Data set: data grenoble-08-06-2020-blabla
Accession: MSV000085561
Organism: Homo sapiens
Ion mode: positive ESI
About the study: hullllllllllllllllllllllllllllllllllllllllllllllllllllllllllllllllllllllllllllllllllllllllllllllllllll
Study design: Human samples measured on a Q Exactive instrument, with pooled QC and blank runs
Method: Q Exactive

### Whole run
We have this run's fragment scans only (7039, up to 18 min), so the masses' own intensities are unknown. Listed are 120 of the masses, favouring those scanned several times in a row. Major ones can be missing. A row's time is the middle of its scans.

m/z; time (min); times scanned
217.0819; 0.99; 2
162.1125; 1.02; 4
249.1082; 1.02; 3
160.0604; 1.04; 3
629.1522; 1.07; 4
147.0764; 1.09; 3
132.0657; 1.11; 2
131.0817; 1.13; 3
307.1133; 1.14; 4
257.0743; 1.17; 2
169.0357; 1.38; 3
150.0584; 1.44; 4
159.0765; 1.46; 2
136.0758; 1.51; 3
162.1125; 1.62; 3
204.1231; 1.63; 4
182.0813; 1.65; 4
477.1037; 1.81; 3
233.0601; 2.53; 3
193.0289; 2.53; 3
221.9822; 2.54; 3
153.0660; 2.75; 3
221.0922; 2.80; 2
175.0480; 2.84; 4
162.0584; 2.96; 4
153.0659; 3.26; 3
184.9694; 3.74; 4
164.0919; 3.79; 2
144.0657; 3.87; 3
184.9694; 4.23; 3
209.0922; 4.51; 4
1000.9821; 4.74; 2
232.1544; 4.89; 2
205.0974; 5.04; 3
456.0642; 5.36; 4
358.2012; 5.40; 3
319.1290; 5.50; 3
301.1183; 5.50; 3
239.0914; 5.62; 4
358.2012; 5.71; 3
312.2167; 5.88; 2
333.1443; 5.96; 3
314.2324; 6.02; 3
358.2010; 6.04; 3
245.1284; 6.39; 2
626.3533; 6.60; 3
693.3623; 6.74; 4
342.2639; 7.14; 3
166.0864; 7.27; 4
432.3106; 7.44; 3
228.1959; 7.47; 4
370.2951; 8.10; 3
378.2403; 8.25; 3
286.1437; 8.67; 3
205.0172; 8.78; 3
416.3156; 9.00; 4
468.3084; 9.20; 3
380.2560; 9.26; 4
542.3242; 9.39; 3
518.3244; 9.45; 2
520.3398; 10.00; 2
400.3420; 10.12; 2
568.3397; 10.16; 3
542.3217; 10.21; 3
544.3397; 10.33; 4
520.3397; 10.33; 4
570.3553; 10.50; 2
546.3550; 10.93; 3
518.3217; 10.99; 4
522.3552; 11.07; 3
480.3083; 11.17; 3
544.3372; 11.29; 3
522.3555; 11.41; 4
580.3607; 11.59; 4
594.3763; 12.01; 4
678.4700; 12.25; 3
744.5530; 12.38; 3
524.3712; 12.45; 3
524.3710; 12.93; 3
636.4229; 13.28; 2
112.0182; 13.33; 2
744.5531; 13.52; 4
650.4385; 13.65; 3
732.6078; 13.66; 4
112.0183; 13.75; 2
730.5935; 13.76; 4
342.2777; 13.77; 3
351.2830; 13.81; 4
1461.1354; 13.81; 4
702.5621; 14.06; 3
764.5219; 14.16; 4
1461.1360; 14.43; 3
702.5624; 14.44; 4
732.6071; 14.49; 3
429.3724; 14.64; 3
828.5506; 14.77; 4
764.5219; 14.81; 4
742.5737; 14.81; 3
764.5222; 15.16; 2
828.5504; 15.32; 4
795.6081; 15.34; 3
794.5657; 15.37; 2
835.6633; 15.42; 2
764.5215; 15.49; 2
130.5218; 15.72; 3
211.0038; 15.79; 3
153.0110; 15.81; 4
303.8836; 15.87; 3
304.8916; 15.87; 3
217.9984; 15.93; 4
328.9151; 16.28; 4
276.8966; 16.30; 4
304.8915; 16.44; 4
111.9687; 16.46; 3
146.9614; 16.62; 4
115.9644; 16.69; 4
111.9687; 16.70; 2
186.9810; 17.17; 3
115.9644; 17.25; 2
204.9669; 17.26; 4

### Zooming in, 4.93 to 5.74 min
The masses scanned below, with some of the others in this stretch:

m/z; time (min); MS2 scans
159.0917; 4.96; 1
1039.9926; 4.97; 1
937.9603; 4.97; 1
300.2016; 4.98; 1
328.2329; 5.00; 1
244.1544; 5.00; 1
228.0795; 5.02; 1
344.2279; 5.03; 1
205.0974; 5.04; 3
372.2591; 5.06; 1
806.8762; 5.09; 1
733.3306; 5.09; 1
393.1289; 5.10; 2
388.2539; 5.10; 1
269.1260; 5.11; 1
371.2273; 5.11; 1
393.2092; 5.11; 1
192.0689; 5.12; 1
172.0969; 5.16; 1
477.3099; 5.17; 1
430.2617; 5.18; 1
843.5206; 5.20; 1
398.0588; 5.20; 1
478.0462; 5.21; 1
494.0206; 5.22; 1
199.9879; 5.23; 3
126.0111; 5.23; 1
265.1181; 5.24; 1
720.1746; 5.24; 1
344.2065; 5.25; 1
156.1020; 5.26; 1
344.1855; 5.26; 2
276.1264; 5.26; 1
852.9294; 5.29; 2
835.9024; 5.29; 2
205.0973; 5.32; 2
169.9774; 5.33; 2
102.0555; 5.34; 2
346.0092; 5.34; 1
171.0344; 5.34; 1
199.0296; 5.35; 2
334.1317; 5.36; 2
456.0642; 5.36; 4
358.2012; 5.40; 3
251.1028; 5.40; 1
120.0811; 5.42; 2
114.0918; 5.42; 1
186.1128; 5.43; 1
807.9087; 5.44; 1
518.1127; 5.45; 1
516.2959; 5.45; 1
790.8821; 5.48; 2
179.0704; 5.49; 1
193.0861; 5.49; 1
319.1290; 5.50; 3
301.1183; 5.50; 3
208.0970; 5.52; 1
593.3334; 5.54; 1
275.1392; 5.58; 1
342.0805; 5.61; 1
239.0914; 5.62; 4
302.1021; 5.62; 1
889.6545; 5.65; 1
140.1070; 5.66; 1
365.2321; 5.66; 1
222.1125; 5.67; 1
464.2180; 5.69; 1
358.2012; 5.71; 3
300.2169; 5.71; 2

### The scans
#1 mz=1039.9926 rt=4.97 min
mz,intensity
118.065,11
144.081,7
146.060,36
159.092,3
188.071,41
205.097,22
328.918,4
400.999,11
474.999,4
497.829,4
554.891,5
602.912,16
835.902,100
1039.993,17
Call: Small ions: 146.060 C9H8NO+, 144.081 C10H10N+, 118.065 C8H8N+. No confident formula. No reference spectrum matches.

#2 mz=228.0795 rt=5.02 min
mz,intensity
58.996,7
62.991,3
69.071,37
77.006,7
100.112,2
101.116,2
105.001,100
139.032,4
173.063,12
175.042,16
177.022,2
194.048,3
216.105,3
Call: Small ions: 69.071 C5H9+. Formula candidates: C9H14N3O2S+, score 0.44. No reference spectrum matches.

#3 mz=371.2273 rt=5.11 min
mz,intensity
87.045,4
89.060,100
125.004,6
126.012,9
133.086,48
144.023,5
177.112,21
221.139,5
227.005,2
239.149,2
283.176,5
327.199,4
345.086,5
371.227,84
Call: [M+H]+ of C16H34O9, probably Octaethylene glycol, OCCOCCOCCOCCOCCOCCOCCOCCO. (p = 0.90). Class: Organooxygen compounds.
Possible structures for C16H34O9 [M+H]+ (probability):
- Octaethylene glycol, OCCOCCOCCOCCOCCOCCOCCOCCO: 90%
- none of these: 10%
Fragment ions:
- 87.045: C4H7O2+
- 89.060: C4H9O2+ (piece *CCOCCO)
- 133.086: C6H13O3+ (piece *CCOCCOCCO)
- 177.112: C8H17O4+ (piece *CCOCCOCCOCCO)
- 221.139: C10H21O5+ (piece *CCOCCOCCOCCOCCO)
- 283.176: C12H27O7+ (piece *OCCOCCOCCOCCOCCOCCO)
- 371.227: C16H35O9+ (precursor)

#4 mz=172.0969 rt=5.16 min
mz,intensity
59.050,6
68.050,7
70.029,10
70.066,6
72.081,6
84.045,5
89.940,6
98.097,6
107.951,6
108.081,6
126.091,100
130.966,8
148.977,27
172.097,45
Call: The ion is C8H14NO3+. (p = 1.00).
Fragment ions:
- 59.050: C3H7O+ loss of C5H7NO2
- 68.050: C4H6N+ loss of C4H8O3
- 70.029: C3H4NO+ loss of C5H10O2
- 70.066: C4H8N+ loss of C4H6O3
- 72.081: C4H10N+ loss of C4H4O3
- 84.045: C4H6NO+ loss of C4H8O2
- 98.097: C6H12N+ loss of C2H2O3
- 108.081: C7H10N+ loss of CH2O2 + H2O
- 126.091: C7H12NO+ loss of CH2O2
- 172.097: C8H14NO3+ (precursor)

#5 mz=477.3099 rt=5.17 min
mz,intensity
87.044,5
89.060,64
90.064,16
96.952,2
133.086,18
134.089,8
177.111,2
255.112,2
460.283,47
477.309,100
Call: Tentatively decaethylene glycol, OCCOCCOCCOCCOCCOCCOCCOCCOCCOCCO (C20H42O11, [M+NH4]+). The selected precursor is its M+1 isotope peak. (p = 0.54)

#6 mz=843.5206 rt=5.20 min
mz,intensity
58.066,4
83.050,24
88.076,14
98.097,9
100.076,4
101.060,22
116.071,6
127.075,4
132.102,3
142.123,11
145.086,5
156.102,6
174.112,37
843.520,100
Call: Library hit: Spiramycin; C43H74N2O14; [M+H]+; COC1C(O)CC(=O)OC(C)CC=CC=CC(OC2CCC(N(C)C)C(C)O2)C(C)CC(CC=O)C1OC1OC(C)C(OC2CC(C)(O)C(O)C(C)O2)C(N(C)C)C1O.
Fragment ions:
- 83.050: C5H7O+
- 88.076: C4H10NO+
- 98.097: C6H12N+
- 100.076: C5H10NO+
- 101.060: C5H9O2+
- 116.071: C5H10NO2+
- 127.075: C7H11O2+
- 132.102: C6H14NO2+
- 142.123: C8H16NO+ (piece *C1CCC(N(C)C)C(C)O1)
- 145.086: C7H13O3+ (piece *C1CC(C)(O)C(O)C(C)O1)
- 156.102: C8H14NO2+
- 174.112: C8H16NO3+
- 843.520: C43H75N2O14+ (precursor)

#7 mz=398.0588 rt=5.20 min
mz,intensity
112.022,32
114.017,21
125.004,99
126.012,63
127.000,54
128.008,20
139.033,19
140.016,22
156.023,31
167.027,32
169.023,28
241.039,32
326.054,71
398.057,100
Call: No confident formula. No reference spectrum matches.

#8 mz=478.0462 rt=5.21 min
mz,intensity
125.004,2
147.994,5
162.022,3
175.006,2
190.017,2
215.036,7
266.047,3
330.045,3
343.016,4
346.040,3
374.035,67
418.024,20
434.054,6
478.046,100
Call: The ion is C16H17N5NaO7S2+. This ion alone may not settle the call.

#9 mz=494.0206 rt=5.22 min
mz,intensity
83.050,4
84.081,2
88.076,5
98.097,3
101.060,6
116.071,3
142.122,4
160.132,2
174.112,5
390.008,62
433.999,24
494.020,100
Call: Ion formula probably C16H17KN5O7S2+. This ion alone may not settle the call.

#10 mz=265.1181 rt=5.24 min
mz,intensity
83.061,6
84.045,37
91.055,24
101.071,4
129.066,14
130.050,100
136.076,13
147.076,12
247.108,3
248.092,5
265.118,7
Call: Phenylacetylglutamine, C13H16N2O4, [M+H]+, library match (level 2). SMILES OC(=O)C(CCC(=N)O)N=C(O)Cc1ccccc1.
Fragment ions:
- 83.061: C4H7N2+ loss of C9H10O4
- 84.045: C4H6NO+ loss of C9H11NO3
- 91.055: C7H7+ benzyl/tropylium
- 101.071: C4H9N2O+ loss of C9H8O3
- 129.066: C5H9N2O2+ loss of C8H8O2
- 130.050: C5H8NO3+ (piece *C(CCC(=N)O)C(=O)O)
- 136.076: C8H10NO+ (piece *N=C(O)Cc1ccccc1)
- 147.076: C5H11N2O3+ loss of C8H6O
- 247.108: C13H15N2O3+ loss of H2O
- 265.118: C13H17N2O4+ (precursor)

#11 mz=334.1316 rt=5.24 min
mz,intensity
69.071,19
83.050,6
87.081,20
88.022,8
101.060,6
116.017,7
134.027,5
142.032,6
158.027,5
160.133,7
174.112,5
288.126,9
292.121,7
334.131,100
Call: Ion formula probably C14H24NO6S+. This scan alone may not settle the call. (p = 0.72).
Possible structures for C14H23NO6S [M+H]+ (probability):
- C=CC(=O)OCCCCCOC(=O)CCSCC(N)C(=O)O (in silico): 12%
- none of these: 88%
Fragment ions:
- 69.071: C5H9+
- 83.050: C5H7O+
- 87.081: C5H11O+
- 88.022: C3H6NS+
- 101.060: C5H9O2+
- 116.017: C4H6NOS+
- 134.027: C4H8NO2S+
- 142.032: C6H8NOS+ loss of C8H16O5
- 158.027: C6H8NO2S+ loss of C8H16O4
- 160.133: C8H18NO2+ loss of C6H6O4S
- 174.112: C8H16NO3+ loss of C6H8O3S
- 334.131: C14H24NO6S+ (precursor)

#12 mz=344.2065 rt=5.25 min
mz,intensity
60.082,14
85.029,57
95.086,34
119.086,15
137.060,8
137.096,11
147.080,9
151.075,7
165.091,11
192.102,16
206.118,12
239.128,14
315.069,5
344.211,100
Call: [M+H]+ of CAR 10:2;O2, C17H29NO6 (rule-based lipid annotation).
Fragment ions:
- 60.082: C3H10N+
- 85.029: C4H5O2+
- 95.086: C7H11+
- 119.086: C9H11+
- 137.060: C8H9O2+
- 137.096: C9H13O+
- 147.080: C10H11O+
- 151.075: C9H11O2+ loss of C8H19NO4
- 165.091: C10H13O2+ loss of C7H17NO4
- 239.128: C13H19O4+ loss of C4H11NO2
- 344.211: C17H30NO6+ (precursor)

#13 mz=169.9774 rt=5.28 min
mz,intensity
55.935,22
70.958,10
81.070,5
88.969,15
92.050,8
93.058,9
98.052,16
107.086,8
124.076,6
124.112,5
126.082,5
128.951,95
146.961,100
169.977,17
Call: Reads as inorganic or metal-containing ion. (p = 0.80)

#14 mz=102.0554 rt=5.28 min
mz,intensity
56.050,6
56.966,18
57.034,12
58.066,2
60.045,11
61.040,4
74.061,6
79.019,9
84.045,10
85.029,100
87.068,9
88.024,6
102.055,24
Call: Ion C4H8NO2+, likely [M+H]+ of C4H7NO2; structure open. (p = 0.75).
Possible structures for C4H7NO2 [M+H]+ (probability):
- Acetoacetamide, CC(=O)CC(N)=O: 27%
- none of these: 73%
Fragment ions:
- 56.050: C3H6N+ loss of CH2O2
- 57.034: C3H5O+ loss of CH3NO
- 60.045: C2H6NO+ loss of C2H2O
- 74.061: C3H8NO+ loss of CO
- 84.045: C4H6NO+ loss of H2O
- 85.029: C4H5O2+ loss of NH3
- 102.055: C4H8NO2+ (precursor)

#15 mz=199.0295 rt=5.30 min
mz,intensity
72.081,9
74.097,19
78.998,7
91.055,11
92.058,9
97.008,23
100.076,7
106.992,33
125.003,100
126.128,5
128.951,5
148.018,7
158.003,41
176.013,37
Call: No confident formula. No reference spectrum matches.

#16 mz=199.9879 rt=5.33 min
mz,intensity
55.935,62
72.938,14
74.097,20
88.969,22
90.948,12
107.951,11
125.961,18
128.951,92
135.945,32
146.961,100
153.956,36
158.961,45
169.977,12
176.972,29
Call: Reads as inorganic or metal-containing ion. (p = 0.80)

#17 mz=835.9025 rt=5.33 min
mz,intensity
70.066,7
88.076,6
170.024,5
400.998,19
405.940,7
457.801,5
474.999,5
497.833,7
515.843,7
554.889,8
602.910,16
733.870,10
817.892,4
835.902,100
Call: Small ions: 88.076 C4H10NO+, 70.066 C4H8N+. No confident formula. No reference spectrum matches.

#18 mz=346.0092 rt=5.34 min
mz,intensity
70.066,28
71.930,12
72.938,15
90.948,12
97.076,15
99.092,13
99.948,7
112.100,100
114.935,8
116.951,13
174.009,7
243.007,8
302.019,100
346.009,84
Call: Reads as iron adduct ion (FeC10H14N2O8+). (p = 0.67)

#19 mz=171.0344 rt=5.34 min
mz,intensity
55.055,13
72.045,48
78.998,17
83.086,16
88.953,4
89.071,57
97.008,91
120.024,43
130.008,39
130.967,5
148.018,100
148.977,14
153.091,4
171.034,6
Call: No confident formula. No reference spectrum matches.

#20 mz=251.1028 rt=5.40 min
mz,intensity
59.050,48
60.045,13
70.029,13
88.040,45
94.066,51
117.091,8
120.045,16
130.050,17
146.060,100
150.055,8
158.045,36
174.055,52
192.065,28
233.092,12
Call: C12H14N2O4, [M+H]+, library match (level 2). SMILES CC(=O)NC(CC(=O)c1ccccc1N)C(=O)O.
Fragment ions:
- 60.045: C2H6NO+ loss of C10H9NO3
- 70.029: C3H4NO+ loss of C9H11NO3
- 88.040: C3H6NO2+ loss of C9H9NO2
- 94.066: C6H8N+ (piece *c1ccccc1N)
- 120.045: C7H6NO+ (piece *C(=O)c1ccccc1N)
- 130.050: C5H8NO3+ (piece *CC(NC(C)=O)C(=O)O)
- 146.060: C9H8NO+ loss of C3H7NO3
- 150.055: C8H8NO2+ loss of C4H7NO2
- 158.045: C6H8NO4+ (piece *C(=O)CC(NC(C)=O)C(=O)O)
- 174.055: C10H8NO2+ loss of C2H7NO2
- 192.065: C10H10NO3+ (piece *C(CC(=O)c1ccccc1N)C(=O)O)

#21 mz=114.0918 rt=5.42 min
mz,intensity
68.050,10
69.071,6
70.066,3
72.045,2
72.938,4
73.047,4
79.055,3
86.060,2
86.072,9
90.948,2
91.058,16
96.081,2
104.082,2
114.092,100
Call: Ion C6H12NO+, likely [M+H]+ of C6H11NO; structure open.

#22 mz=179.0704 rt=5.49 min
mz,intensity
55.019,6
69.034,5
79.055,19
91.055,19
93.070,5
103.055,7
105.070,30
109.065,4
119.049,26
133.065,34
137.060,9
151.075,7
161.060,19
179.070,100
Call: The ion is C10H11O3+. Possibly formed in the source. (p = 1.00).
Fragment ions:
- 55.019: C3H3O+ loss of C7H8O2
- 69.034: C4H5O+ loss of C6H6O2
- 79.055: C6H7+ loss of C4H4O3
- 91.055: C7H7+ loss of C3H4O3
- 93.070: C7H9+ loss of C3H2O3
- 103.055: C8H7+ loss of C2H4O3
- 105.070: C8H9+ loss of C2H2O3
- 109.065: C7H9O+ loss of C3H2O2
- 119.049: C8H7O+ loss of C2H4O2
- 133.065: C9H9O+ loss of CH2O2
- 137.060: C8H9O2+ loss of C2H2O
- 151.075: C9H11O2+ loss of CO
- 161.060: C10H9O2+ loss of H2O
- 179.070: C10H11O3+ (precursor)

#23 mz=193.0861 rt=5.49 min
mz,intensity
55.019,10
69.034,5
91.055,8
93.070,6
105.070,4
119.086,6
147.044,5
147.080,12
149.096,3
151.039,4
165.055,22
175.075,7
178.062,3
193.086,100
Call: The ion is C11H13O3+. Possibly formed in the source. (p = 0.99).
Fragment ions:
- 55.019: C3H3O+ loss of C8H10O2
- 69.034: C4H5O+ loss of C7H8O2
- 91.055: C7H7+ loss of C4H6O3
- 93.070: C7H9+ loss of C4H4O3
- 105.070: C8H9+ loss of C3H4O3
- 119.086: C9H11+ loss of C2H2O3
- 147.044: C9H7O2+ loss of C2H6O
- 147.080: C10H11O+ loss of CH2O2
- 149.096: C10H13O+ loss of CO2
- 151.039: C8H7O3+ loss of C3H6
- 165.055: C9H9O3+ loss of C2H4
- 175.075: C11H11O2+ loss of H2O
- 178.062: C10H10O3+•
- 193.086: C11H13O3+ (precursor)

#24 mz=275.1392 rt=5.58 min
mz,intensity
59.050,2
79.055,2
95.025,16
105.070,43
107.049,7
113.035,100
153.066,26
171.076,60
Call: Ion C15H19N2O3+, likely [M+H]+ of C15H18N2O3; structure open. (p = 0.94). Class: Azoles.
Possible structures for C15H18N2O3 [M+H]+ (probability):
- CC(c1ccccc1)n1cncc1C(=O)OCCCO (in silico): 13%
- CC(CO)OC(=O)c1cncn1C(C)c1ccccc1: 7%
- CC(O)COC(=O)c1cncn1C(C)c1ccccc1 (in silico): 6%
- Methoxyetomidate, COCCOC(=O)c1cncn1C(C)c1ccccc1: 4%
- none of these: 70%
Fragment ions:
- 95.025: C4H3N2O+ loss of C11H16O2
- 105.070: C8H9+ loss of C7H10N2O3
- 107.049: C7H7O+ loss of C8H12N2O2
- 113.035: C4H5N2O2+ loss of C11H14O
- 153.066: C7H9N2O2+ loss of C8H10O
- 171.076: C7H11N2O3+ loss of C8H8

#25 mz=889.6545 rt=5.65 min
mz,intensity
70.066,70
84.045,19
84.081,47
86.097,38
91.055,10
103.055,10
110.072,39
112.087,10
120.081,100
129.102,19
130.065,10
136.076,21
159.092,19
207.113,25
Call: Small ions: 136.076 C8H10NO+, 130.065 C9H8N+, 129.102 C6H13N2O+, 120.081 C8H10N+, 112.087 C5H10N3+, 110.072 C5H8N3+, 103.055 C8H7+, 91.055 C7H7+, 86.097 C5H12N+, 84.081 C5H10N+, 84.045 C4H6NO+, 70.066 C4H8N+. No confident formula. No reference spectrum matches.

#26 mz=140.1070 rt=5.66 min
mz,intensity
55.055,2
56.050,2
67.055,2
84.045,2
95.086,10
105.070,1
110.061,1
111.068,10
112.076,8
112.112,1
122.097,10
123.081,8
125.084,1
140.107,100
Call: The ion is C8H14NO+. (p = 0.99).
Fragment ions:
- 55.055: C4H7+ loss of C4H7NO
- 56.050: C3H6N+ loss of C5H8O
- 67.055: C5H7+ loss of C3H7NO
- 84.045: C4H6NO+ loss of C4H8
- 95.086: C7H11+ loss of CH3NO
- 105.070: C8H9+ loss of H2O + NH3
- 110.061: C6H8NO+ loss of C2H6
- 112.076: C6H10NO+ loss of C2H4
- 112.112: C7H14N+ loss of CO
- 122.097: C8H12N+ loss of H2O
- 123.081: C8H11O+ loss of NH3
- 140.107: C8H14NO+ (precursor)

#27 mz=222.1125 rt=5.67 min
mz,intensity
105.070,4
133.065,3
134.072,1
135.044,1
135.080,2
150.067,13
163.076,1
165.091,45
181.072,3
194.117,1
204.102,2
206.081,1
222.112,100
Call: The ion is C12H16NO3+. (p = 1.00).
Fragment ions:
- 105.070: C8H9+ loss of C4H7NO3
- 133.065: C9H9O+ loss of C3H7NO2
- 150.067: C9H10O2+•
- 165.091: C10H13O2+ loss of C2H3NO
- 222.112: C12H16NO3+ (precursor)

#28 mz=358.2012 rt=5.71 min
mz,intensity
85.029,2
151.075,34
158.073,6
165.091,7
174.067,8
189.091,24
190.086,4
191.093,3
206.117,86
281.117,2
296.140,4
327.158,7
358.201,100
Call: The ion is C21H28NO4+. (p = 1.00). Class: Isoquinolines and derivatives.
Fragment ions:
- 151.075: C9H11O2+
- 165.091: C10H13O2+ loss of C11H15NO2
- 189.091: C12H13O2+ loss of C9H15NO2
- 190.086: C11H12NO2+ loss of C10H16O2
- 206.117: C12H16NO2+ loss of C9H12O2
- 358.201: C21H28NO4+ (precursor)

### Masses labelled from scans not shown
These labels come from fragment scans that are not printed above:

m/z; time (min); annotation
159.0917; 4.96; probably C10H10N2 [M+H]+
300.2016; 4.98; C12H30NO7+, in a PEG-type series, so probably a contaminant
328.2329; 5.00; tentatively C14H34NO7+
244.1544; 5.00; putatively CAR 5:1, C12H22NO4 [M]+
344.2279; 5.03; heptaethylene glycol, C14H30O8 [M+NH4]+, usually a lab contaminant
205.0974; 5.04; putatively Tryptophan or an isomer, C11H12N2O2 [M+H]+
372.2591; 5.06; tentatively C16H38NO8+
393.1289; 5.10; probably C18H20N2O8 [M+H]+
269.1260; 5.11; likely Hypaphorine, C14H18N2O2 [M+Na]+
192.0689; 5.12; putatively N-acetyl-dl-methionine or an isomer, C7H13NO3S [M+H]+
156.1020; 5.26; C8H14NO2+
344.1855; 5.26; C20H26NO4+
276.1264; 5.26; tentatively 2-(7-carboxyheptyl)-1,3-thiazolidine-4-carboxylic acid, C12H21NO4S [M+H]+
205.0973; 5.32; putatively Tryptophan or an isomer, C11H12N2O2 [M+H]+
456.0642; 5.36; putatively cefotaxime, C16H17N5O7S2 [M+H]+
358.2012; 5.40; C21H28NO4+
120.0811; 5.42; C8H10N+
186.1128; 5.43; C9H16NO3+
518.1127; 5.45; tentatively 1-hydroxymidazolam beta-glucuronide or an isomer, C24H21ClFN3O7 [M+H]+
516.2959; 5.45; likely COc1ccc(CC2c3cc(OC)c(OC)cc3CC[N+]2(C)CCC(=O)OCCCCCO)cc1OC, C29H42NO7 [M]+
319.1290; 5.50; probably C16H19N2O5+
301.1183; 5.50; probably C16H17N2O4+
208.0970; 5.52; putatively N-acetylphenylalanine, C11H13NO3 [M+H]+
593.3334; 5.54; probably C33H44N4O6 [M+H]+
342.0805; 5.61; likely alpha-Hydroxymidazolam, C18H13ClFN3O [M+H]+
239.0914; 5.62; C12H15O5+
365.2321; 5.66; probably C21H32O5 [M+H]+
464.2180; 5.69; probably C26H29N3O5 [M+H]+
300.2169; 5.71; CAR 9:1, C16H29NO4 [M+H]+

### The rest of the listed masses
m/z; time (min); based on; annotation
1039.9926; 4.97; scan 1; unknown
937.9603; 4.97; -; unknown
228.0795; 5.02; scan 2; unknown
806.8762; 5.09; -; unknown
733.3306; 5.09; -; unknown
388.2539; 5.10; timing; probably [M+NH4]+ of the molecule that gives 371.2273 (likely Octaethylene glycol), usually a lab contaminant
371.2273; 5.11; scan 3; likely Octaethylene glycol, C16H34O9 [M+H]+, usually a lab contaminant
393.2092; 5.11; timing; probably [M+Na]+ of the molecule that gives 371.2273 (likely Octaethylene glycol), usually a lab contaminant
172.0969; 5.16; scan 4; C8H14NO3+
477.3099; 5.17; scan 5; perhaps an isotope peak of C20H46NO11+
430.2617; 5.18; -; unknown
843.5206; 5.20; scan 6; putatively Spiramycin, C43H74N2O14 [M+H]+
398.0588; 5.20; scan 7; unknown
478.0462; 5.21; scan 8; probably C16H17N5NaO7S2+
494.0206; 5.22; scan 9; tentatively C16H17KN5O7S2+
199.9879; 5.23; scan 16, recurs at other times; probably an inorganic or metal-containing ion (perhaps background, or a peak's tail)
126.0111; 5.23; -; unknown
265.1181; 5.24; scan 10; putatively Phenylacetylglutamine, C13H16N2O4 [M+H]+
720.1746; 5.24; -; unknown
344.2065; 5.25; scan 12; CAR 10:2;O2, C17H29NO6 [M+H]+
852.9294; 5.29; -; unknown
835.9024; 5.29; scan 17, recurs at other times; unknown (perhaps background, or a peak's tail)
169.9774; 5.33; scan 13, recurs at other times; probably an inorganic or metal-containing ion (perhaps background, or a peak's tail)
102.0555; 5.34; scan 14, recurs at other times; probably C4H7NO2 [M+H]+ (perhaps background, or a peak's tail)
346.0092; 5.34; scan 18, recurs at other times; probably an iron adduct ion (perhaps background, or a peak's tail)
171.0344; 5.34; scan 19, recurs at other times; unknown (perhaps background, or a peak's tail)
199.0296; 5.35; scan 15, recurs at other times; unknown (perhaps background, or a peak's tail)
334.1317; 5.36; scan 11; tentatively C14H24NO6S+
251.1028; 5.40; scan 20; putatively CC(=O)NC(CC(=O)c1ccccc1N)C(=O)O, C12H14N2O4 [M+H]+
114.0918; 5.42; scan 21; probably C6H11NO [M+H]+
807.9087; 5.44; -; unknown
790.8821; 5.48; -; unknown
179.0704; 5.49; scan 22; C10H11O3+
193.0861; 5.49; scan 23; C11H13O3+
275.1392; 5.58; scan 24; probably C15H18N2O3 [M+H]+
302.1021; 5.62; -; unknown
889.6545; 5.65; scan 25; unknown
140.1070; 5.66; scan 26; C8H14NO+
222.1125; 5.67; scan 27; C12H16NO3+
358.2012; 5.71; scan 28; C21H28NO4+

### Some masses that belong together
- At 5.11 min, 3 masses probably come from one molecule, likely Octaethylene glycol (C16H34O9), usually a lab contaminant: 371.2273 [M+H]+, 393.2092 [M+Na]+ and 388.2539 [M+NH4]+.